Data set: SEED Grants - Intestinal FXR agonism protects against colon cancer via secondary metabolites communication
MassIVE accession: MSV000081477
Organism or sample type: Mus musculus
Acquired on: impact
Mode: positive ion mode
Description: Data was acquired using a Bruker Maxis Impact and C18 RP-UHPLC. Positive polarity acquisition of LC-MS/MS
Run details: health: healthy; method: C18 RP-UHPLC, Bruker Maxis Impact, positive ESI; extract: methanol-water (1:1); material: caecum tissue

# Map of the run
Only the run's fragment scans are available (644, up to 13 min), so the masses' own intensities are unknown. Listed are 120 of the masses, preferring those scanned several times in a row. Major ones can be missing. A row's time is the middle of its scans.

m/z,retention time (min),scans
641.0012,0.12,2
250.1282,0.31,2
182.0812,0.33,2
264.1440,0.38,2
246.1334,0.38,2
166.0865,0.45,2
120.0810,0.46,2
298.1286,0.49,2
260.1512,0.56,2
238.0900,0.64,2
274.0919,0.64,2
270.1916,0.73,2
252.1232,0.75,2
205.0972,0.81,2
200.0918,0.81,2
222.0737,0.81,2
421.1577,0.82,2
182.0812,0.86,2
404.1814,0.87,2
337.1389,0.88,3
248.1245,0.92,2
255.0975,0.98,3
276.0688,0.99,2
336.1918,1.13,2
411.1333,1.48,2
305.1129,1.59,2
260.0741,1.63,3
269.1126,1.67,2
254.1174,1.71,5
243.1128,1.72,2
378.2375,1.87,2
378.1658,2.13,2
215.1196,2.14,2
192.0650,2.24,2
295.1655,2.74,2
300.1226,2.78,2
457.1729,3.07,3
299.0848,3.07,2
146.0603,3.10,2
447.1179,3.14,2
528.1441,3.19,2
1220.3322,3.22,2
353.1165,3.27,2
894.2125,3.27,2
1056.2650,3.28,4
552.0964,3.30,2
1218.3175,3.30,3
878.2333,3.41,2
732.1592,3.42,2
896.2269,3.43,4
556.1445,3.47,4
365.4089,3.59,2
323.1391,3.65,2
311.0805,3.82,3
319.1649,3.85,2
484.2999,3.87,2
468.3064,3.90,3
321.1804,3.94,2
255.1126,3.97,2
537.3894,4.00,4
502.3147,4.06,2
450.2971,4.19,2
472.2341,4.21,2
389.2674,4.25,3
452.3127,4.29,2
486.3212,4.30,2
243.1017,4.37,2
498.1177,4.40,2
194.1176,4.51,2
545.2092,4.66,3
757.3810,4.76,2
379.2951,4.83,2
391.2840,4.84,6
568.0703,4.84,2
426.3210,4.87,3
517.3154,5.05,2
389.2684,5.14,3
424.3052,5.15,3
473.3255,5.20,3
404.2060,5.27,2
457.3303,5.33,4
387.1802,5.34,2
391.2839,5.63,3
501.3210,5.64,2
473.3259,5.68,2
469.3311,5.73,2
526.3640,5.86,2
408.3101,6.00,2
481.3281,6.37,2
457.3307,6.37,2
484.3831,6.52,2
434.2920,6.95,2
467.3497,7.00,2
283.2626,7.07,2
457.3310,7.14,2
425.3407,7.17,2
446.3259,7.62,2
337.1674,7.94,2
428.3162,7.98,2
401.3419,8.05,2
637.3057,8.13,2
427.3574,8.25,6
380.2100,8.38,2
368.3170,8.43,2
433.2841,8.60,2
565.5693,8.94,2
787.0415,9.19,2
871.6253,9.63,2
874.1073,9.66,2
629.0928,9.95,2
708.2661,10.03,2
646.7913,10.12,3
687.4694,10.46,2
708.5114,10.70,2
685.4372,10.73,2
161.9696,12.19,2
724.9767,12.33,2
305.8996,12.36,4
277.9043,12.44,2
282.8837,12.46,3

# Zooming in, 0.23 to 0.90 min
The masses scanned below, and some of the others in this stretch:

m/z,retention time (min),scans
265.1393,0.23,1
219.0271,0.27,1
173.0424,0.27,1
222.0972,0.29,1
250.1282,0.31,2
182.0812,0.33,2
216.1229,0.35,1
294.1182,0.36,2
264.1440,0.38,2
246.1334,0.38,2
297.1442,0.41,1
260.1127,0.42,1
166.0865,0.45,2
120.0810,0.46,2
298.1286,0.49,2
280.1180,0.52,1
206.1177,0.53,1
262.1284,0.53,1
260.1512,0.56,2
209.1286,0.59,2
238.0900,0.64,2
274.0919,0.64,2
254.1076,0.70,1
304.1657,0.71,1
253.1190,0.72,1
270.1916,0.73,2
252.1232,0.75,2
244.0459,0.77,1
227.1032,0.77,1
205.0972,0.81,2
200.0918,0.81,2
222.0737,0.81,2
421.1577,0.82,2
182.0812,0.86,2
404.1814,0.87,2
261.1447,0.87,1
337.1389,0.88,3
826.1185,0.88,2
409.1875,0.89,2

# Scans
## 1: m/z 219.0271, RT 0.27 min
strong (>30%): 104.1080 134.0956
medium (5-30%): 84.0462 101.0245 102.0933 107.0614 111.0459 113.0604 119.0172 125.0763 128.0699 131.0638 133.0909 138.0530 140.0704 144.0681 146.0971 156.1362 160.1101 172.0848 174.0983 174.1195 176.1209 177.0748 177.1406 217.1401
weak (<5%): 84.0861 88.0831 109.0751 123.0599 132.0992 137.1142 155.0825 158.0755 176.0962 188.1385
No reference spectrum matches. Formula: undetermined.

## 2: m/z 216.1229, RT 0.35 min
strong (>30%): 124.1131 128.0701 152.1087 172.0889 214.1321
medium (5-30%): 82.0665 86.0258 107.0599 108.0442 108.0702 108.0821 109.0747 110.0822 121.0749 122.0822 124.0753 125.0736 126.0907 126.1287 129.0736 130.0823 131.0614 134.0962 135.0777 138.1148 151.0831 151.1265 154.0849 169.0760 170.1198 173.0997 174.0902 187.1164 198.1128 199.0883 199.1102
Likely formula C10H17NO4 ([M+H]+, ion C10H18NO4+).

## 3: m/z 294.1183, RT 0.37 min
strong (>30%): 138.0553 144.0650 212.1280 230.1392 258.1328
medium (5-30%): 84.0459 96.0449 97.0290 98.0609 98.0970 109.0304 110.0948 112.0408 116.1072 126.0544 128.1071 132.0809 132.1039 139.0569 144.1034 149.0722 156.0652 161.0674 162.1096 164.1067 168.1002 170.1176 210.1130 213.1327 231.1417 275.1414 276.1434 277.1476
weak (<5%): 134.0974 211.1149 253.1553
Likely N-Acetylmuramic Acid, CC(=O)NC1C(O)OC(CO)C(O)C1OC(C)C(=O)O or a close isomer (C11H19NO8, [M+H]+).

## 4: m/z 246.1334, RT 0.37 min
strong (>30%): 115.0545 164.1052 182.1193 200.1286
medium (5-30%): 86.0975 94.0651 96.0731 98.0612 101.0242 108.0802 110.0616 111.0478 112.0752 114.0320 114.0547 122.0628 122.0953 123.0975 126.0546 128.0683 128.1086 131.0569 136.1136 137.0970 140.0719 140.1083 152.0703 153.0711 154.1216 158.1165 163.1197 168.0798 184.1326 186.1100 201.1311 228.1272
The ion is C11H20NO5+. A better scan would help confirm this.

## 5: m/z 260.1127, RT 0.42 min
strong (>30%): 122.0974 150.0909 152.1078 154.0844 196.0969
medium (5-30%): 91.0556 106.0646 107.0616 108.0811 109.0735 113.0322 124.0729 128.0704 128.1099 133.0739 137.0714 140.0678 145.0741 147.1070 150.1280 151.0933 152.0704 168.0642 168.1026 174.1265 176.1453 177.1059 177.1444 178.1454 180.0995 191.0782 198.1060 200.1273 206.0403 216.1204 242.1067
The ion is C11H18NO6+. Likely class: Carboxylic acids and derivatives.
Assigned peaks: m/z 196.0969 C10H14NO3+ loss of CH2O2 + H2O | m/z 168.1026 C9H14NO2+ loss of C2H4O4 | m/z 152.1078 C9H14NO+ | m/z 152.0704 C8H10NO2+ | m/z 150.0909 C9H12NO+ | m/z 128.0704 C6H10NO2+ | m/z 122.0974 C8H12N+ | m/z 108.0811 C7H10N+ | m/z 106.0646 C7H8N+
Ranked candidates for C11H17NO6 [M+H]+: CCCCC1C(=O)NC(C(=O)O)C1(O)CC(=O)O 0.07 | 2-[(3R,5S)-4,5-bis(carboxymethyl)piperidin-3-yl]acetic acid, O=C(O)CC1CNCC(CC(=O)O)C1CC(=O)O 0.04 | other 0.89

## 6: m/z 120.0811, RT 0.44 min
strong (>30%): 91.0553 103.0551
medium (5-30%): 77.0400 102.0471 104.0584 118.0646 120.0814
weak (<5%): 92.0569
The ion is C8H10N+. A better scan would help confirm this.
Assigned peaks: m/z 120.0814 precursor | m/z 103.0551 C8H7+ loss of NH3 | m/z 102.0471 C8H6+• | m/z 91.0553 C7H7+ loss of CH3N

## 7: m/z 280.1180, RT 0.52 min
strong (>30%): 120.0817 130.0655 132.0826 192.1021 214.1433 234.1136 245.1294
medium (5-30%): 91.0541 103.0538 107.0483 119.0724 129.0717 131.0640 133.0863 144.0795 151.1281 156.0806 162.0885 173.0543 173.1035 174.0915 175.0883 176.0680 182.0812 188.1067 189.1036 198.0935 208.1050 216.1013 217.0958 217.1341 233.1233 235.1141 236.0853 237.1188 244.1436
The ion is C14H18NO5+.
Assigned peaks: m/z 234.1136 C13H16NO3+ loss of CH2O2 | m/z 192.1021 C11H14NO2+ loss of C3H4O3 | m/z 188.1067 C12H14NO+ loss of C2H4O4 | m/z 182.0812 C9H12NO3+ loss of C5H6O2 | m/z 174.0915 C11H12NO+ | m/z 156.0806 C11H10N+ | m/z 130.0655 C9H8N+ | m/z 120.0817 C8H10N+ | m/z 119.0724 C8H9N+• | m/z 103.0538 C8H7+ | m/z 91.0541 C7H7+

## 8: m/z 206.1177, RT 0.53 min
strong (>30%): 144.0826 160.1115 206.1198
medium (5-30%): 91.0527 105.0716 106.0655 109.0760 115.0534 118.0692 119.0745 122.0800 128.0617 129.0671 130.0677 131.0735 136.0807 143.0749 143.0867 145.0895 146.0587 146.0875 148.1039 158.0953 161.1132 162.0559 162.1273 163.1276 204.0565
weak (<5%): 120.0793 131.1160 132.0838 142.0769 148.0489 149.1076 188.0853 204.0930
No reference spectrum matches. Formula: undetermined. Losses from the precursor: CH2O2 to 160.1115. Fragments with one fitting formula: 162.1273 C11H16N+, 106.0655 C7H8N+.

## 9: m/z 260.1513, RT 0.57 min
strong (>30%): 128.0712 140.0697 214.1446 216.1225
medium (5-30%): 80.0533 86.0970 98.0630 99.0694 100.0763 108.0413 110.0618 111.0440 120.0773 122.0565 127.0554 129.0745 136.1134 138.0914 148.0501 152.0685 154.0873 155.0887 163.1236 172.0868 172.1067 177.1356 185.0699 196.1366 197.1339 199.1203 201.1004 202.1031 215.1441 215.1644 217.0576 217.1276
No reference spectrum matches. Formula: undetermined. Losses from the precursor: CH2O2 + H2O to 196.1366. Fragments with one fitting formula: 172.0868 C10H10N3+, 163.1236 C10H15N2+, 148.0501 C7H6N3O+, 138.0914 C8H12NO+, 128.0712 C6H10NO2+, 100.0763 C5H10NO+, 86.0970 C5H12N+. Commonly read as 86.0970 (leucine or isoleucine immonium), though other structures fit.

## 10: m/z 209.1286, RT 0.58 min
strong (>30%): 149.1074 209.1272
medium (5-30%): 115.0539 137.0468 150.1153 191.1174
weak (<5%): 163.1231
Tentative composition C11H17N2O2+.
Assigned peaks: m/z 209.1272 precursor | m/z 191.1174 C11H15N2O+ loss of H2O | m/z 163.1231 C10H15N2+ loss of CH2O2 | m/z 150.1153 C9H14N2+• | m/z 149.1074 C9H13N2+ loss of C2H4O2 | m/z 137.0468 C7H7NO2+• | m/z 115.0539 C9H7+

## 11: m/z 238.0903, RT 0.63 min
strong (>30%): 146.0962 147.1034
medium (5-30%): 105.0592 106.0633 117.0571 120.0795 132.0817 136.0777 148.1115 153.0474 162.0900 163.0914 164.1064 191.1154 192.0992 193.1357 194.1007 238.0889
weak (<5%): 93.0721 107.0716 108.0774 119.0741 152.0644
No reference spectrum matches. Formula: undetermined. Fragments with one fitting formula: 146.0962 C10H12N+, 132.0817 C9H10N+.

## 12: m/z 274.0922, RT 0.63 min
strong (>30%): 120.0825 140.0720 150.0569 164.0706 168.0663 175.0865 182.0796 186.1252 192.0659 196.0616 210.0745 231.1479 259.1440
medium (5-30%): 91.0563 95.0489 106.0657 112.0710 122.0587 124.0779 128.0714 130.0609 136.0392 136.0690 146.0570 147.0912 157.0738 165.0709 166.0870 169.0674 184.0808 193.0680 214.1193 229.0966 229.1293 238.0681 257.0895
Tentative composition C11H16NO7+. A better scan would help confirm this.

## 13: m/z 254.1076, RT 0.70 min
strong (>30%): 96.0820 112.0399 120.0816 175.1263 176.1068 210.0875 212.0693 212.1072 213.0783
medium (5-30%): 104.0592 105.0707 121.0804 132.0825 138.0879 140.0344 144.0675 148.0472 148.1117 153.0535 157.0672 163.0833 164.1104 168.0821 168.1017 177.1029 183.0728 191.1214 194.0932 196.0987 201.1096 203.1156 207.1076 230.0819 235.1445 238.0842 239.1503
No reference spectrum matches. Formula: undetermined. Fragments with one fitting formula: 120.0816 C8H10N+, 105.0707 C8H9+. Commonly read as 120.0816 (phenylalanine immonium), though other structures fit.

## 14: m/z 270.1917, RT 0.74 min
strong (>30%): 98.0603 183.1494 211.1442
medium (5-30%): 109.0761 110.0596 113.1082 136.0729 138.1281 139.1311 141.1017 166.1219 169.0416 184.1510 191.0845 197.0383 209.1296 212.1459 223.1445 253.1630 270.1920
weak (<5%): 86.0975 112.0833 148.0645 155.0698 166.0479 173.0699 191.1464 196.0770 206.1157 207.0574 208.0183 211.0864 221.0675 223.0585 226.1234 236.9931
Tentatively cyclo(L-Leu-Arg), CC(C)CC1NC(=O)C(CCCNC(=N)N)NC1=O or a related isomer (C12H23N5O2, [M+H]+). Likely class: Carboxylic acids and derivatives.
Assigned peaks: m/z 270.1920 precursor | m/z 211.1442 C11H19N2O2+ loss of CH5N3 | m/z 209.1296 C11H17N2O2+ loss of CH7N3 | m/z 183.1494 C10H19N2O+ loss of C2H5N3O | m/z 166.1219 C8H14N4+• | m/z 141.1017 C7H13N2O+ | m/z 138.1281 C9H16N+ | m/z 113.1082 C6H13N2+ | m/z 110.0596 C6H8NO+ | m/z 109.0761 C6H9N2+ | m/z 98.0603 C5H8NO+ | m/z 86.0975 C5H12N+

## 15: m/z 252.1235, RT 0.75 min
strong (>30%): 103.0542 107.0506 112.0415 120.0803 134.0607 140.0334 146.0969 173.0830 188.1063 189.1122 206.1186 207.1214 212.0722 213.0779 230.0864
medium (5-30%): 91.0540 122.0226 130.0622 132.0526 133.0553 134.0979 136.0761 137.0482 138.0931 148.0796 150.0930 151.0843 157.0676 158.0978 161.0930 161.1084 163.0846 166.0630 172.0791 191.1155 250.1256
Tentative composition C13H18NO4+.

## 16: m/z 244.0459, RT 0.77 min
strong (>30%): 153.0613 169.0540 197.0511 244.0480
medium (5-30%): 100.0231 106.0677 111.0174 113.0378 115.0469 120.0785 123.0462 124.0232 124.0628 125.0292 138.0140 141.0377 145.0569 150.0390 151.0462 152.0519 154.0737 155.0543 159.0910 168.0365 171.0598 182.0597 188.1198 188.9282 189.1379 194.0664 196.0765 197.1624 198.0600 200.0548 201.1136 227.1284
Tentative composition C10H14NO2S2+.
Assigned peaks: m/z 244.0480 precursor | m/z 197.0511 C9H11NO2S+• | m/z 153.0613 C8H11NS+• | m/z 141.0377 C7H9OS+ | m/z 113.0378 C9H5+

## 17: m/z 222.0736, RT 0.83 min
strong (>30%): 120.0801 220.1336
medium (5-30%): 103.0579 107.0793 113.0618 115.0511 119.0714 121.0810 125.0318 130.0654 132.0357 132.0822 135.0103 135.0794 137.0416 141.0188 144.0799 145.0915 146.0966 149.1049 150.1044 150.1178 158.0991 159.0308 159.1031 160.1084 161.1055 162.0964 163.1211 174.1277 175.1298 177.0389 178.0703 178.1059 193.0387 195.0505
The ion is C9H13NNaO4+. This ion alone may not settle the call. Much of the strong signal is not assigned to this ion.

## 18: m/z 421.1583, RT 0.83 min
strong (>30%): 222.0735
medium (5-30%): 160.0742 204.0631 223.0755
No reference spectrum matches. Tentative formulas, best first: C18H26N2NaO8+, score 0.15.

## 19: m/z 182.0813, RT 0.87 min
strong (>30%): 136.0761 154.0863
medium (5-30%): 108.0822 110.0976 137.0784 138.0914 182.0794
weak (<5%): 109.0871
Likely formula C9H11NO3 ([M+H]+, ion C9H12NO3+).
Assigned peaks: m/z 182.0794 precursor | m/z 154.0863 C8H12NO2+ loss of CO | m/z 138.0914 C8H12NO+ loss of CO2 | m/z 136.0761 C8H10NO+ loss of CH2O2 | m/z 110.0976 C7H12N+ loss of C2O3

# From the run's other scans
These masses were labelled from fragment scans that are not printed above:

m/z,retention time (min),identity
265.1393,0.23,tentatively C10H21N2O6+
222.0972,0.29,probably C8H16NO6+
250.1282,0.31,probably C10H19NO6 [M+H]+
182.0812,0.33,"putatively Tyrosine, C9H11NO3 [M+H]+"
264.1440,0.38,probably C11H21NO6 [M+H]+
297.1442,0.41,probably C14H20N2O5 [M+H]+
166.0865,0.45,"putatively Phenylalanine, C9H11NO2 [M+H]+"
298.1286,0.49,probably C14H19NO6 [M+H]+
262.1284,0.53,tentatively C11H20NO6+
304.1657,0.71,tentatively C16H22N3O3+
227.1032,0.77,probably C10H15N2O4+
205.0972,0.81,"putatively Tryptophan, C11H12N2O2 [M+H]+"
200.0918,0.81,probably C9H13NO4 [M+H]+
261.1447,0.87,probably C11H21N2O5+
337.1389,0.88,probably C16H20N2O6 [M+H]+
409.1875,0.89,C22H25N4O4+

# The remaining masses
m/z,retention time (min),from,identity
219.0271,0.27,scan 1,unlabelled
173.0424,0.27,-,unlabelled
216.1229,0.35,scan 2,probably C10H17NO4 [M+H]+
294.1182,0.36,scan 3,"likely N-Acetylmuramic Acid or an isomer, C11H19NO8 [M+H]+"
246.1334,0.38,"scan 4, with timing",probably [M+H-H2O]+ of the molecule that gives 264.1440 (C11H21NO6)
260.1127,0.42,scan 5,C11H18NO6+
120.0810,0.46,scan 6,probably C8H10N+
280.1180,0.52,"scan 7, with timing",probably [M+H-H2O]+ of the molecule that gives 298.1286 (C14H19NO6)
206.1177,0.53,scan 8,unlabelled
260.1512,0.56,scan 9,unlabelled
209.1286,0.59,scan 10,tentatively C11H17N2O2+
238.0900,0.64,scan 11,unlabelled
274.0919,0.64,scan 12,tentatively C11H16NO7+
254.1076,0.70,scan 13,unlabelled
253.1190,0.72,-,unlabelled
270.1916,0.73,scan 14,"tentatively cyclo(L-Leu-Arg) or an isomer, C12H23N5O2 [M+H]+"
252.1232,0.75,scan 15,tentatively C13H18NO4+
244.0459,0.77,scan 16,tentatively C10H14NO2S2+
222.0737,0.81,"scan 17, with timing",probably [M+Na]+ of the molecule that gives 200.0918 (C9H13NO4)
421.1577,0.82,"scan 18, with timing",probably [2M+Na]+ of the molecule that gives 200.0918 (C9H13NO4)
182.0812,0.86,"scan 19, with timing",probably [M+H-H2O]+ of the molecule that gives 200.0918 (C9H13NO4)
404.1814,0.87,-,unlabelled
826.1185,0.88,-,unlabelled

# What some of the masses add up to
- At 0.38 min, 2 masses probably come from one molecule, C11H21NO6: 264.1440 [M+H]+ and 246.1334 [M+H-H2O]+.
- At 0.49 min, 2 masses probably come from one molecule, C14H19NO6: 298.1286 [M+H]+ and 280.1180 [M+H-H2O]+.
- At 0.81 min, 4 masses probably come from one molecule, C9H13NO4: 200.0918 [M+H]+, 222.0737 [M+Na]+, 182.0812 [M+H-H2O]+ and 421.1577 [2M+Na]+.